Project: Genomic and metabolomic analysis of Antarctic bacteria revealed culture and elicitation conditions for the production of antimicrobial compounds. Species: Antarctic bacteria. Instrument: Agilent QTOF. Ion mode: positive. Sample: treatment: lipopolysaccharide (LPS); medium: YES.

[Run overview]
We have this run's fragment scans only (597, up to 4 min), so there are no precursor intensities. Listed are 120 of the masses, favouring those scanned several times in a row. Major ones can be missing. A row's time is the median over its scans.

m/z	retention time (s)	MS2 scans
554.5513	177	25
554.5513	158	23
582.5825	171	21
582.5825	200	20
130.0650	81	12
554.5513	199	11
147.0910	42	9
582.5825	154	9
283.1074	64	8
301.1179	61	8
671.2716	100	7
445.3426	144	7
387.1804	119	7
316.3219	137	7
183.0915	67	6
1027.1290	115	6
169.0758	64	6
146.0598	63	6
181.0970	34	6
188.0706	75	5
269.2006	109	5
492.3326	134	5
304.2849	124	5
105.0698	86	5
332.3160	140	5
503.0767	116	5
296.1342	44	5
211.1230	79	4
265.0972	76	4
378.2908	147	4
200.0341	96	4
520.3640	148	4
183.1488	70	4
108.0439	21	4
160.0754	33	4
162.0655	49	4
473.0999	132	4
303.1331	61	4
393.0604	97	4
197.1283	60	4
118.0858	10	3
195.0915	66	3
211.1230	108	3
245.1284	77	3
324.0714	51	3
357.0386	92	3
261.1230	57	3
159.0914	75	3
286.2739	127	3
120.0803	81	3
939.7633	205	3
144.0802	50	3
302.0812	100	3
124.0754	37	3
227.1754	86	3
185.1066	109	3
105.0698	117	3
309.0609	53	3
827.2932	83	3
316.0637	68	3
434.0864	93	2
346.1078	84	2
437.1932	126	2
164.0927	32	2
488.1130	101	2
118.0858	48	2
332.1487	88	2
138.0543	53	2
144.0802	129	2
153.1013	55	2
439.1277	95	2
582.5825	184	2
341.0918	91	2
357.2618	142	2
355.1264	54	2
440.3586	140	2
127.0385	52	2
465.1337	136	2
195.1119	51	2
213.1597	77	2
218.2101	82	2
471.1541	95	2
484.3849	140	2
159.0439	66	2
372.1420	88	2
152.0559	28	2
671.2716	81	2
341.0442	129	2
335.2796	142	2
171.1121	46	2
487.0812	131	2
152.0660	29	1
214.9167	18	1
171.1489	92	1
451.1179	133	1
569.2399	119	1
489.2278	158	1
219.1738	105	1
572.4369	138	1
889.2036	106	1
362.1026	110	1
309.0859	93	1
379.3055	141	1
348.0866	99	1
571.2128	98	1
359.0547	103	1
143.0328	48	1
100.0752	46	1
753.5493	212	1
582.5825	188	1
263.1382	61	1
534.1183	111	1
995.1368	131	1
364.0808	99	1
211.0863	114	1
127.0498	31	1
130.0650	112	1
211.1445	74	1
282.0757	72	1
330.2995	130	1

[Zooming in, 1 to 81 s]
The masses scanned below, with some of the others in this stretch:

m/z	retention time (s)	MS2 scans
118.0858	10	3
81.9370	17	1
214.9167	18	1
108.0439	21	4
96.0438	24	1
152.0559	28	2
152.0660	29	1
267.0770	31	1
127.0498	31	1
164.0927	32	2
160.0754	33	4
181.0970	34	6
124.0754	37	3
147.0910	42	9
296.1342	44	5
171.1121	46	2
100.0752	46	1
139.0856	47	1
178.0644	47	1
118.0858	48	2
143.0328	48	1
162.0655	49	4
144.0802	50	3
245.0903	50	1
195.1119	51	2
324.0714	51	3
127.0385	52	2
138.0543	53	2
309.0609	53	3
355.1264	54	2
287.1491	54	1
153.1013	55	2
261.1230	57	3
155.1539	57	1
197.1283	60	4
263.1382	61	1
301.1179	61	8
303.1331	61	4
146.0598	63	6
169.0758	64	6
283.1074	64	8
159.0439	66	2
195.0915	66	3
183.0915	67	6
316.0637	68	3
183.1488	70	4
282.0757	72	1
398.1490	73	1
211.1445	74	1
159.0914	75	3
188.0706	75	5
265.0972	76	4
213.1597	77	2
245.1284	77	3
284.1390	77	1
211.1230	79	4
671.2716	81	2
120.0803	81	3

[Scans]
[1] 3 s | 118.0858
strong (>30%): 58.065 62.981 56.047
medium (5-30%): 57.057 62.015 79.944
Composition C5H12NO2+; not identified further. Confidence 1.00.
Fragment ions:
  58.065: C3H8N+ loss of C2H4O2

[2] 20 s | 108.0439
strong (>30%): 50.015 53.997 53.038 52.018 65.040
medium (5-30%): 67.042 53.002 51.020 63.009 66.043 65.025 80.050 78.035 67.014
Ion C6H6NO+, likely [M+H]+ of C6H5NO; structure open. Confidence 0.92.
Structure candidates for C6H5NO [M+H]+, most likely first:
  5-methylidenepyridin-2-one, C=C1C=CC(=O)N=C1 6%
  3-methylidenepyridin-2-one, C=C1C=CC=NC1=O 5%
  other 89%
Fragment ions:
  52.018: C3H2N+ loss of C3H4O
  53.002: C3HO+ loss of C3H5N
  53.038: C4H5+ loss of C2HNO
  53.997: C2NO+ loss of C4H6
  65.040: C5H5+ loss of HNCO
  78.035: C5H4N+ loss of CH2O
  80.050: C5H6N+ loss of CO

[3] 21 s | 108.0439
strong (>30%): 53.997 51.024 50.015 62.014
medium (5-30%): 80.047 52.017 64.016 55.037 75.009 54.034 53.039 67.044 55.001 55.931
Tentative composition C6H6NO+. Confidence 0.75.
Fragment ions:
  51.024: C4H3+ loss of C2H3NO
  52.017: C3H2N+ loss of C3H4O
  53.039: C4H5+ loss of C2HNO
  53.997: C2NO+ loss of C4H6
  54.034: C3H4N+ loss of C3H2O
  64.016: C4H2N+ loss of C2H4O

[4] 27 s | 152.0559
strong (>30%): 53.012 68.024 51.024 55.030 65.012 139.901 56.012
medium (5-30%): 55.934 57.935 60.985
Composition C5H6N5O+; not identified further. Confidence 1.00.
Fragment ions:
  53.012: C2HN2+ loss of C3H5N3O
  55.030: C2H3N2+ loss of C3H3N3O
  65.012: C3HN2+ loss of C2H5N3O

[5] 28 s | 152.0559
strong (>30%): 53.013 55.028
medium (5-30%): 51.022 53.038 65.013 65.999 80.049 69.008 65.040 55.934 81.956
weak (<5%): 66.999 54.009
Composition C5H6N5O+; not identified further. Confidence 1.00.
Fragment ions:
  53.013: C2HN2+ loss of C3H5N3O
  55.028: C2H3N2+ loss of C3H3N3O
  65.013: C3HN2+ loss of C2H5N3O
  69.008: C2HN2O+ loss of C3H5N3

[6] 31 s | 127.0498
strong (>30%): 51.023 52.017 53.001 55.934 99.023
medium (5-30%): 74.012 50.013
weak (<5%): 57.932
Ion C5H7N2O2+, likely [M+H]+ of C5H6N2O2; structure open. Confidence 0.99.
Structure candidates for C5H6N2O2 [M+H]+, most likely first:
  5-methyl-1H-pyrazole-3-carboxylic acid, Cc1cc(C(=O)O)n[nH]1 49%
  3,6-dihydropyridazine-4-carboxylic acid, O=C(O)C1=CCN=NC1 4%
  1,6-dihydropyridazine-3-carboxylic acid, O=C(O)C1=NNCC=C1 3%
  other 44%
Fragment ions:
  51.023: C4H3+ loss of CH4N2O2
  52.017: C3H2N+ loss of C2H5NO2
  53.001: C3HO+ loss of C2H6N2O

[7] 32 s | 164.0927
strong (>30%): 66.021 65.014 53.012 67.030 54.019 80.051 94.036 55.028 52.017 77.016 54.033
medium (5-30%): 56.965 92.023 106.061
Ion C7H10N5+, likely [M+H]+ of C7H9N5; structure open. Confidence 0.98.
Structure candidates, most likely first:
  6-dimethylaminopurine, CN(C)c1ncnc2nc[nH]c12 as [M+H]+ 25%
  3,9-dimethyladenine, Cn1cnc2c(N)nc[n+](C)c21 as [M]+ 7%
  other 68%
Fragment ions:
  52.017: C3H2N+
  53.012: C2HN2+
  54.033: C3H4N+
  55.028: C2H3N2+
  65.014: C3HN2+ loss of C4H9N3
  67.030: C3H3N2+ loss of C4H7N3
  92.023: C4H2N3+ loss of C3H8N2

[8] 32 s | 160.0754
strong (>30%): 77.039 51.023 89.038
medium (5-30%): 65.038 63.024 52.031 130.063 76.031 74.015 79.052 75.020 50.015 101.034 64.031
Composition C10H10NO+; not identified further. Confidence 1.00.
Fragment ions:
  51.023: C4H3+
  63.024: C5H3+ loss of C5H7NO
  65.038: C5H5+ loss of C5H5NO
  77.039: C6H5+ loss of C4H5NO
  89.038: C7H5+ loss of C3H5NO

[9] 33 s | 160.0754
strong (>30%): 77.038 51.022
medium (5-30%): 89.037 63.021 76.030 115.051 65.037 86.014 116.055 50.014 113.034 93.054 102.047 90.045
Composition C10H10NO+; not identified further. Confidence 1.00.
Fragment ions:
  51.022: C4H3+
  63.021: C5H3+ loss of C5H7NO
  65.037: C5H5+ loss of C5H5NO
  77.038: C6H5+ loss of C4H5NO
  89.037: C7H5+ loss of C3H5NO

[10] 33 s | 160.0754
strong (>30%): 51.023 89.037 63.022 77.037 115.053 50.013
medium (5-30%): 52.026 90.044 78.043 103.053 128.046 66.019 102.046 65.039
Composition C10H10NO+; not identified further. Confidence 1.00.
Fragment ions:
  51.023: C4H3+
  63.022: C5H3+ loss of C5H7NO
  65.039: C5H5+ loss of C5H5NO
  77.037: C6H5+ loss of C4H5NO
  89.037: C7H5+ loss of C3H5NO
  103.053: C8H7+ loss of C2H3NO
  115.053: C9H7+ loss of CH3NO

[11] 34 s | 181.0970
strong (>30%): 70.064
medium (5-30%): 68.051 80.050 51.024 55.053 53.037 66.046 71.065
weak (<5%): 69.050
Composition C9H13N2O2+; not identified further. Confidence 1.00.
Fragment ions:
  53.037: C4H5+
  55.053: C4H7+
  70.064: C4H8N+
  80.050: C5H6N+

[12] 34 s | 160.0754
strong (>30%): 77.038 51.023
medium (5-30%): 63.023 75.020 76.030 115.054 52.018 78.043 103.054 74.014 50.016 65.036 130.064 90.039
Composition C10H10NO+; not identified further. Confidence 1.00.
Fragment ions:
  51.023: C4H3+
  52.018: C3H2N+
  63.023: C5H3+ loss of C5H7NO
  77.038: C6H5+ loss of C4H5NO
  103.054: C8H7+ loss of C2H3NO
  115.054: C9H7+ loss of CH3NO
  130.064: C9H8N+ loss of CH2O

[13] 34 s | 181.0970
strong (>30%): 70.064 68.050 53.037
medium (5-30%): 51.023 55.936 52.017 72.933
Composition C9H13N2O2+; not identified further. Confidence 0.99.
Fragment ions:
  51.023: C4H3+
  52.017: C3H2N+
  53.037: C4H5+
  68.050: C4H6N+
  70.064: C4H8N+

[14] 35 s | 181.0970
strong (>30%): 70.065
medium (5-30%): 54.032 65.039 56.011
Composition C9H13N2O2+; not identified further. Confidence 0.99.
Fragment ions:
  56.011: C2H2NO+
  65.039: C5H5+
  70.065: C4H8N+

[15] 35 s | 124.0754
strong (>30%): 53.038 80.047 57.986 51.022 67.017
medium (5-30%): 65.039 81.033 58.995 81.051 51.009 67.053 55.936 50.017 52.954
Ion C7H10NO+, likely [M+H]+ of C7H9NO; structure open. Confidence 0.95.
Structure candidates for C7H9NO [M+H]+, most likely first:
  4-amino-2-methylphenol, Cc1cc(N)ccc1O 17%
  5-Amino-2-methylphenol, Cc1ccc(N)cc1O 5%
  other 78%
Fragment ions:
  51.022: C4H3+ loss of C3H7NO
  53.038: C4H5+ loss of C3H5NO
  65.039: C5H5+ loss of C2H5NO
  67.017: C4H3O+ loss of C3H7N
  67.053: C5H7+ loss of C2H3NO
  81.033: C5H5O+ loss of C2H5N

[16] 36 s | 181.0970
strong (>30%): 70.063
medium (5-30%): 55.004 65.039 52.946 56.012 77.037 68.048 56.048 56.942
Composition C9H13N2O2+; not identified further. Confidence 0.99.
Fragment ions:
  56.012: C2H2NO+
  56.048: C3H6N+
  65.039: C5H5+
  68.048: C4H6N+
  70.063: C4H8N+
  77.037: C6H5+

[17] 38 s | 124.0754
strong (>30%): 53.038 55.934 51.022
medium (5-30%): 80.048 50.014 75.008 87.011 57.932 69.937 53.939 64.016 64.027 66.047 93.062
Ion C7H10NO+, likely [M+H]+ of C7H9NO; structure open. Confidence 0.92.
Fragment ions:
  51.022: C4H3+ loss of C3H7NO
  53.038: C4H5+ loss of C3H5NO
  64.016: C4H2N+ loss of C3H8O
  80.048: C5H6N+ loss of C2H4O

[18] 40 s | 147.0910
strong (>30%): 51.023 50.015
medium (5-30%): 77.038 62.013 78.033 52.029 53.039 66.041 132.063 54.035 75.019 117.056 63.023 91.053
Ion C9H11N2+, likely [M+H]+ of C9H10N2; structure open. Confidence 0.93.
Structure candidates for C9H10N2 [M+H]+, most likely first:
  Dimethylbenzimidazole, Cc1cc2nc[nH]c2cc1C 34%
  1,3-Dimethylpyrrolo[1,2-a]pyrazine, Cc1cn2cccc2c(C)n1 5%
  3,4-Dimethylpyrrolo[1,2-a]pyrazine, Cc1ncc2cccn2c1C 3%
  other 58%
Fragment ions:
  51.023: C4H3+ loss of C5H8N2
  53.039: C4H5+ loss of C5H6N2
  54.035: C3H4N+ loss of C6H7N
  63.023: C5H3+ loss of C4H8N2
  77.038: C6H5+ loss of C3H6N2
  78.033: C5H4N+ loss of C4H7N
  91.053: C7H7+ loss of C2H4N2

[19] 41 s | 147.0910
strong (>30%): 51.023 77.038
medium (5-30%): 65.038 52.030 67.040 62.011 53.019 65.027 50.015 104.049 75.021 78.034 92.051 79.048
Ion C9H11N2+, likely [M+H]+ of C9H10N2; structure open. Confidence 0.78.
Structure candidates for C9H10N2 [M+H]+, most likely first:
  Dimethylbenzimidazole, Cc1cc2nc[nH]c2cc1C 50%
  1,3-Dimethylpyrrolo[1,2-a]pyrazine, Cc1cn2cccc2c(C)n1 6%
  3,4-Dimethylpyrrolo[1,2-a]pyrazine, Cc1ncc2cccn2c1C 5%
  other 39%
Fragment ions:
  51.023: C4H3+ loss of C5H8N2
  65.038: C5H5+ loss of C4H6N2
  77.038: C6H5+ loss of C3H6N2
  78.034: C5H4N+ loss of C4H7N
  104.049: C7H6N+ loss of C2H5N

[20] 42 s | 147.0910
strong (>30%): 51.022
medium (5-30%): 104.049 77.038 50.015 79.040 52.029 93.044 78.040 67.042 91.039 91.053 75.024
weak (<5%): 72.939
Composition C9H11N2+; not identified further. Confidence 1.00.
Fragment ions:
  51.022: C4H3+ loss of C5H8N2
  77.038: C6H5+ loss of C3H6N2
  91.053: C7H7+ loss of C2H4N2
  93.044: C5H5N2+ loss of C4H6
  104.049: C7H6N+ loss of C2H5N

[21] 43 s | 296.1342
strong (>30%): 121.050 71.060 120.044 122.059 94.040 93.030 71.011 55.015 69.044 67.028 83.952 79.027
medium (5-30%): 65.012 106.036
Best structure, with high confidence: N6,N6-Dimethyladenosine, CN(C)c1ncnc2c1ncn2C1OC(CO)C(O)C1O (C12H17N5O4, [M+H]+). Confidence 0.97.
Structure candidates for C12H17N5O4 [M+H]+, most likely first:
  N6,N6-Dimethyladenosine, CN(C)c1ncnc2c1ncn2C1OC(CO)C(O)C1O 97%
  other 3%
Fragment ions:
  67.028: C3H3N2+
  69.044: C3H5N2+
  71.060: C3H7N2+
  94.040: C4H4N3+
  120.044: C7H6NO+
  122.059: C7H8NO+

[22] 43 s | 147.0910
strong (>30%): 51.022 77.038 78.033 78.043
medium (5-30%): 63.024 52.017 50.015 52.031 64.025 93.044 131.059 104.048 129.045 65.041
Ion C9H11N2+, likely [M+H]+ of C9H10N2; structure open. Confidence 0.96.
Structure candidates for C9H10N2 [M+H]+, most likely first:
  Dimethylbenzimidazole, Cc1cc2nc[nH]c2cc1C 18%
  other 82%
Fragment ions:
  51.022: C4H3+ loss of C5H8N2
  52.017: C3H2N+ loss of C6H9N
  63.024: C5H3+ loss of C4H8N2
  77.038: C6H5+ loss of C3H6N2
  78.033: C5H4N+ loss of C4H7N
  93.044: C5H5N2+ loss of C4H6
  104.048: C7H6N+ loss of C2H5N
  131.059: C8H7N2+ loss of CH4

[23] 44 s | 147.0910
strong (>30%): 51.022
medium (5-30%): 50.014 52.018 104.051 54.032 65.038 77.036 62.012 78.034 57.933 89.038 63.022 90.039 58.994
Ion C9H11N2+, likely [M+H]+ of C9H10N2; structure open. Confidence 0.96.
Structure candidates for C9H10N2 [M+H]+, most likely first:
  Dimethylbenzimidazole, Cc1cc2nc[nH]c2cc1C 34%
  Myosmine, c1cncc(C2=NCCC2)c1 4%
  other 62%
Fragment ions:
  51.022: C4H3+ loss of C5H8N2
  52.018: C3H2N+ loss of C6H9N
  54.032: C3H4N+ loss of C6H7N
  63.022: C5H3+ loss of C4H8N2
  65.038: C5H5+ loss of C4H6N2
  78.034: C5H4N+ loss of C4H7N
  89.038: C7H5+ loss of C2H6N2

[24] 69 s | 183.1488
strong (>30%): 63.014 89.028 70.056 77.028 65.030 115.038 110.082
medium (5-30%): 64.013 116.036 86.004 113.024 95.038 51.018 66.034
Tentative composition C10H19N2O+. This scan alone may not settle the call. Much of the strong signal is not assigned to this ion.

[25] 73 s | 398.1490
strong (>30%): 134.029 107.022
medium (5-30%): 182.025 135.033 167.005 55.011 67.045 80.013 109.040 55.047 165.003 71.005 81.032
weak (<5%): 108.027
Ion C16H24N5O5S+, likely [M+H]+ of C16H23N5O5S; structure open. This scan alone may not settle the call. Confidence 0.77.
Structure candidates for C16H23N5O5S [M+H]+, most likely first:
  2-Methylthioribosyl-trans-zeatin, CSc1nc(NCC=C(C)CO)c2ncn(C3OC(CO)C(O)C3O)c2n1 10%
  C=C(C)CC(O)Nc1nc(SC)nc2c1ncn2C1OC(CO)C(O)C1O 3%
  other 87%
Fragment ions:
  80.013: C4H2NO+
  109.040: C5H5N2O+

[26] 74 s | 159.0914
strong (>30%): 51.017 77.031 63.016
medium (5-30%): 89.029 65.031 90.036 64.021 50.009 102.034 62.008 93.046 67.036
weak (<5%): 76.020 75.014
Composition C10H11N2+; not identified further. This scan alone may not settle the call. Much of the strong signal is not assigned to this ion.

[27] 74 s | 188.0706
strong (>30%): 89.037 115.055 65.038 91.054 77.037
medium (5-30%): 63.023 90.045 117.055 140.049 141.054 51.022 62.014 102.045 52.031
Composition C11H10NO2+; not identified further. Confidence 1.00.
Fragment ions:
  51.022: C4H3+
  63.023: C5H3+
  65.038: C5H5+
  77.037: C6H5+
  89.037: C7H5+ loss of C4H5NO2
  91.054: C7H7+ loss of C4H3NO2
  115.055: C9H7+ loss of C2H3NO2
  140.049: C10H6N+ loss of CH4O2

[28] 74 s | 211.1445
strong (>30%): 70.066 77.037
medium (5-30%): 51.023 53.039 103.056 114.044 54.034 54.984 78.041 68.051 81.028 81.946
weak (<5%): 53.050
Ion C11H19N2O2+, likely [M+H]+ of C11H18N2O2; structure open. Confidence 0.94.
Structure candidates for C11H18N2O2 [M+H]+, most likely first:
  Cyclo(proline-leucine), CC(C)CC1NC(=O)C2CCCN2C1=O 49%
  other 51%
Fragment ions:
  51.023: C4H3+
  53.039: C4H5+
  54.034: C3H4N+
  70.066: C4H8N+
  77.037: C6H5+

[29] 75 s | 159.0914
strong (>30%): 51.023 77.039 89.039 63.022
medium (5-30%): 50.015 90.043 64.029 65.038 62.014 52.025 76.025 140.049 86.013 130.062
Ion C10H11N2+, likely [M+H]+ of C10H10N2; structure open. Confidence 0.98.
Fragment ions:
  51.023: C4H3+
  63.022: C5H3+ loss of C5H8N2
  65.038: C5H5+ loss of C5H6N2
  77.039: C6H5+ loss of C4H6N2
  89.039: C7H5+ loss of C3H6N2

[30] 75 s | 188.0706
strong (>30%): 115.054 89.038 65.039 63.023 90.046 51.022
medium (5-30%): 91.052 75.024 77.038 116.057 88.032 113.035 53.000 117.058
Composition C11H10NO2+; not identified further. Confidence 1.00.
Fragment ions:
  51.022: C4H3+
  63.023: C5H3+
  65.039: C5H5+
  77.038: C6H5+
  89.038: C7H5+ loss of C4H5NO2
  115.054: C9H7+ loss of C2H3NO2

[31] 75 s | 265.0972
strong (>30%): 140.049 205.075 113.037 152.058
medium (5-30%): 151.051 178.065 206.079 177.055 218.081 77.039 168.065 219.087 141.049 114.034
Ion C16H13N2O2+, likely [M+H]+ of C16H12N2O2; structure open. Confidence 0.96.
Structure candidates for C16H12N2O2 [M+H]+, most likely first:
  Perlolyrine, OCc1ccc(-c2nccc3c2[nH]c2ccccc23)o1 21%
  2-(1H-indolizino[8,7-b]indol-2-yl)acetic acid, O=C(O)CC1=Cn2ccc3c4ccccc4nc-3c2C1 7%
  [2-(9H-pyrido[3,4-b]indol-1-yl)furan-3-yl]methanol, OCc1ccoc1-c1nccc2c1[nH]c1ccccc12 3%
  other 69%
Fragment ions:
  77.039: C6H5+
  113.037: C9H5+
  140.049: C10H6N+
  151.051: C7H7N2O2+
  178.065: C13H8N+ loss of C3H5NO2
  205.075: C14H9N2+ loss of C2H4O2

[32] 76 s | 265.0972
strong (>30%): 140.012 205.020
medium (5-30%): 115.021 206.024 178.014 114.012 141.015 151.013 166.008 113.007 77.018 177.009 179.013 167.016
Ion C16H13N2O2+, likely [M+H]+ of C16H12N2O2; structure open. This scan alone may not settle the call. Confidence 0.92.
Structure candidates for C16H12N2O2 [M+H]+, most likely first:
  Perlolyrine, OCc1ccc(-c2nccc3c2[nH]c2ccccc23)o1 19%
  2-(1H-indolizino[8,7-b]indol-2-yl)acetic acid, O=C(O)CC1=Cn2ccc3c4ccccc4nc-3c2C1 6%
  [2-(9H-pyrido[3,4-b]indol-1-yl)furan-3-yl]methanol, OCc1ccoc1-c1nccc2c1[nH]c1ccccc12 3%
  other 72%

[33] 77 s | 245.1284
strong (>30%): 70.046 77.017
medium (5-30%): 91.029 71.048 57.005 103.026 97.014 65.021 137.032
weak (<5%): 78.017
Tentative composition C14H17N2O2+. This scan alone may not settle the call. Much of the strong signal is not assigned to this ion.

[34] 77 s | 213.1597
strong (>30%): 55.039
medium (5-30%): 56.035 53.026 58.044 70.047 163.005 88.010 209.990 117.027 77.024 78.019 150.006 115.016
Tentative composition C11H21N2O2+. This scan alone may not settle the call. Much of the strong signal is not assigned to this ion.

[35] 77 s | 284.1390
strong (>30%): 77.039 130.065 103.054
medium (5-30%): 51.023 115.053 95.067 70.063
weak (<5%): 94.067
C16H17N3O2, [M+H]+: cyclo(L-Trp-L-Pro) or an isomer (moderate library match). N1C(=O)C2CCCN2C(=O)C1Cc1c[nH]c2ccccc12.
Fragment ions:
  51.023: C4H3+
  77.039: C6H5+
  103.054: C8H7+
  115.053: C9H7+
  130.065: C9H8N+

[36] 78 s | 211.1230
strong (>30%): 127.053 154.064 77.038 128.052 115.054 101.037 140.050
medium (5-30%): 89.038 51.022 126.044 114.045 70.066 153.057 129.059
Ion C14H15N2+, likely [M+H]+ of C14H14N2; structure open. Confidence 0.95.
Structure candidates for C14H14N2 [M+H]+, most likely first:
  1-propyl-9H-pyrido[3,4-b]indole, CCCc1nccc2c1[nH]c1ccccc12 41%
  other 59%
Fragment ions:
  51.022: C4H3+
  70.066: C4H8N+
  77.038: C6H5+
  89.038: C7H5+
  101.037: C8H5+
  115.054: C9H7+ loss of C5H8N2
  127.053: C10H7+ loss of C4H8N2
  140.050: C10H6N+ loss of C4H9N
  154.064: C11H8N+ loss of C3H7N

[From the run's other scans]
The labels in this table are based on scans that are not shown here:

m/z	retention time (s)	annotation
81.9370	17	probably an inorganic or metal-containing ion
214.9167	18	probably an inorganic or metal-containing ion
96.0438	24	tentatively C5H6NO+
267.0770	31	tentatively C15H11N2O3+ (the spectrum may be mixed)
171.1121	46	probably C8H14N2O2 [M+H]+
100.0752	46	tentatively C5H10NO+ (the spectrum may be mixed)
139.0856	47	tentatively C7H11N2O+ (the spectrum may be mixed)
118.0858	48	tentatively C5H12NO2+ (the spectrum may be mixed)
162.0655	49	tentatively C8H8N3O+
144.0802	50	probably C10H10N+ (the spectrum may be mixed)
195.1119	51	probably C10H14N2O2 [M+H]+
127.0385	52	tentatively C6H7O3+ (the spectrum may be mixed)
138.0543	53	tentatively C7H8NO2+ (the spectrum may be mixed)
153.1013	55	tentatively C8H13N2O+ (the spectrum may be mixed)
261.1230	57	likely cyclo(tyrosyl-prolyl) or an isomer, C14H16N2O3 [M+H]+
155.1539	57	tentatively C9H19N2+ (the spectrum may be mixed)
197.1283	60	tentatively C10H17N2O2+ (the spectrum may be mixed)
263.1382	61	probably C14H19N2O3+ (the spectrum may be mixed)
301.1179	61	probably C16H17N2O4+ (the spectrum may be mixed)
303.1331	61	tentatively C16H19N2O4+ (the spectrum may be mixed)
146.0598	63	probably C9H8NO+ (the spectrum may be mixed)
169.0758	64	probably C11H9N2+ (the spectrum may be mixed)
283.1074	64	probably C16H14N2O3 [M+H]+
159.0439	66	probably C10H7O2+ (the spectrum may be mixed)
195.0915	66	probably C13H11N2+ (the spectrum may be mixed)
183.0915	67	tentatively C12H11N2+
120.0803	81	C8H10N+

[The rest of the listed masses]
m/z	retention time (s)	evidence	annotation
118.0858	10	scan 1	C5H12NO2+
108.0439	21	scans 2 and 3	probably C6H5NO [M+H]+
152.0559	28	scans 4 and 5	C5H6N5O+
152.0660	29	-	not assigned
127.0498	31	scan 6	probably C5H6N2O2 [M+H]+
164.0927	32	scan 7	probably C7H9N5 [M+H]+
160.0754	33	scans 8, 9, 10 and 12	C10H10NO+
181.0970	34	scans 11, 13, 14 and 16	C9H13N2O2+
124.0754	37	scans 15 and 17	probably C7H9NO [M+H]+
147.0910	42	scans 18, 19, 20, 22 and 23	probably C9H10N2 [M+H]+
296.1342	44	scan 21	N6,N6-Dimethyladenosine, C12H17N5O4 [M+H]+
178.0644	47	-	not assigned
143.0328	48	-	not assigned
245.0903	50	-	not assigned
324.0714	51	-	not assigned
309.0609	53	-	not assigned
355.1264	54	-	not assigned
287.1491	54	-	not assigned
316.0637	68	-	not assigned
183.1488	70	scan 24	tentatively C10H19N2O+ (the spectrum may be mixed)
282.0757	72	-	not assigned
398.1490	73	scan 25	probably C16H23N5O5S [M+H]+
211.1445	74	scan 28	probably C11H18N2O2 [M+H]+
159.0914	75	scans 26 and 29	probably C10H10N2 [M+H]+
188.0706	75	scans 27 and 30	C11H10NO2+
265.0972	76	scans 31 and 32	probably C16H12N2O2 [M+H]+
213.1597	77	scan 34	tentatively C11H21N2O2+ (the spectrum may be mixed)
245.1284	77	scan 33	tentatively C14H17N2O2+ (the spectrum may be mixed)
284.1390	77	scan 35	tentatively cyclo(L-Trp-L-Pro) or an isomer, C16H17N3O2 [M+H]+
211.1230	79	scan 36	probably C14H14N2 [M+H]+
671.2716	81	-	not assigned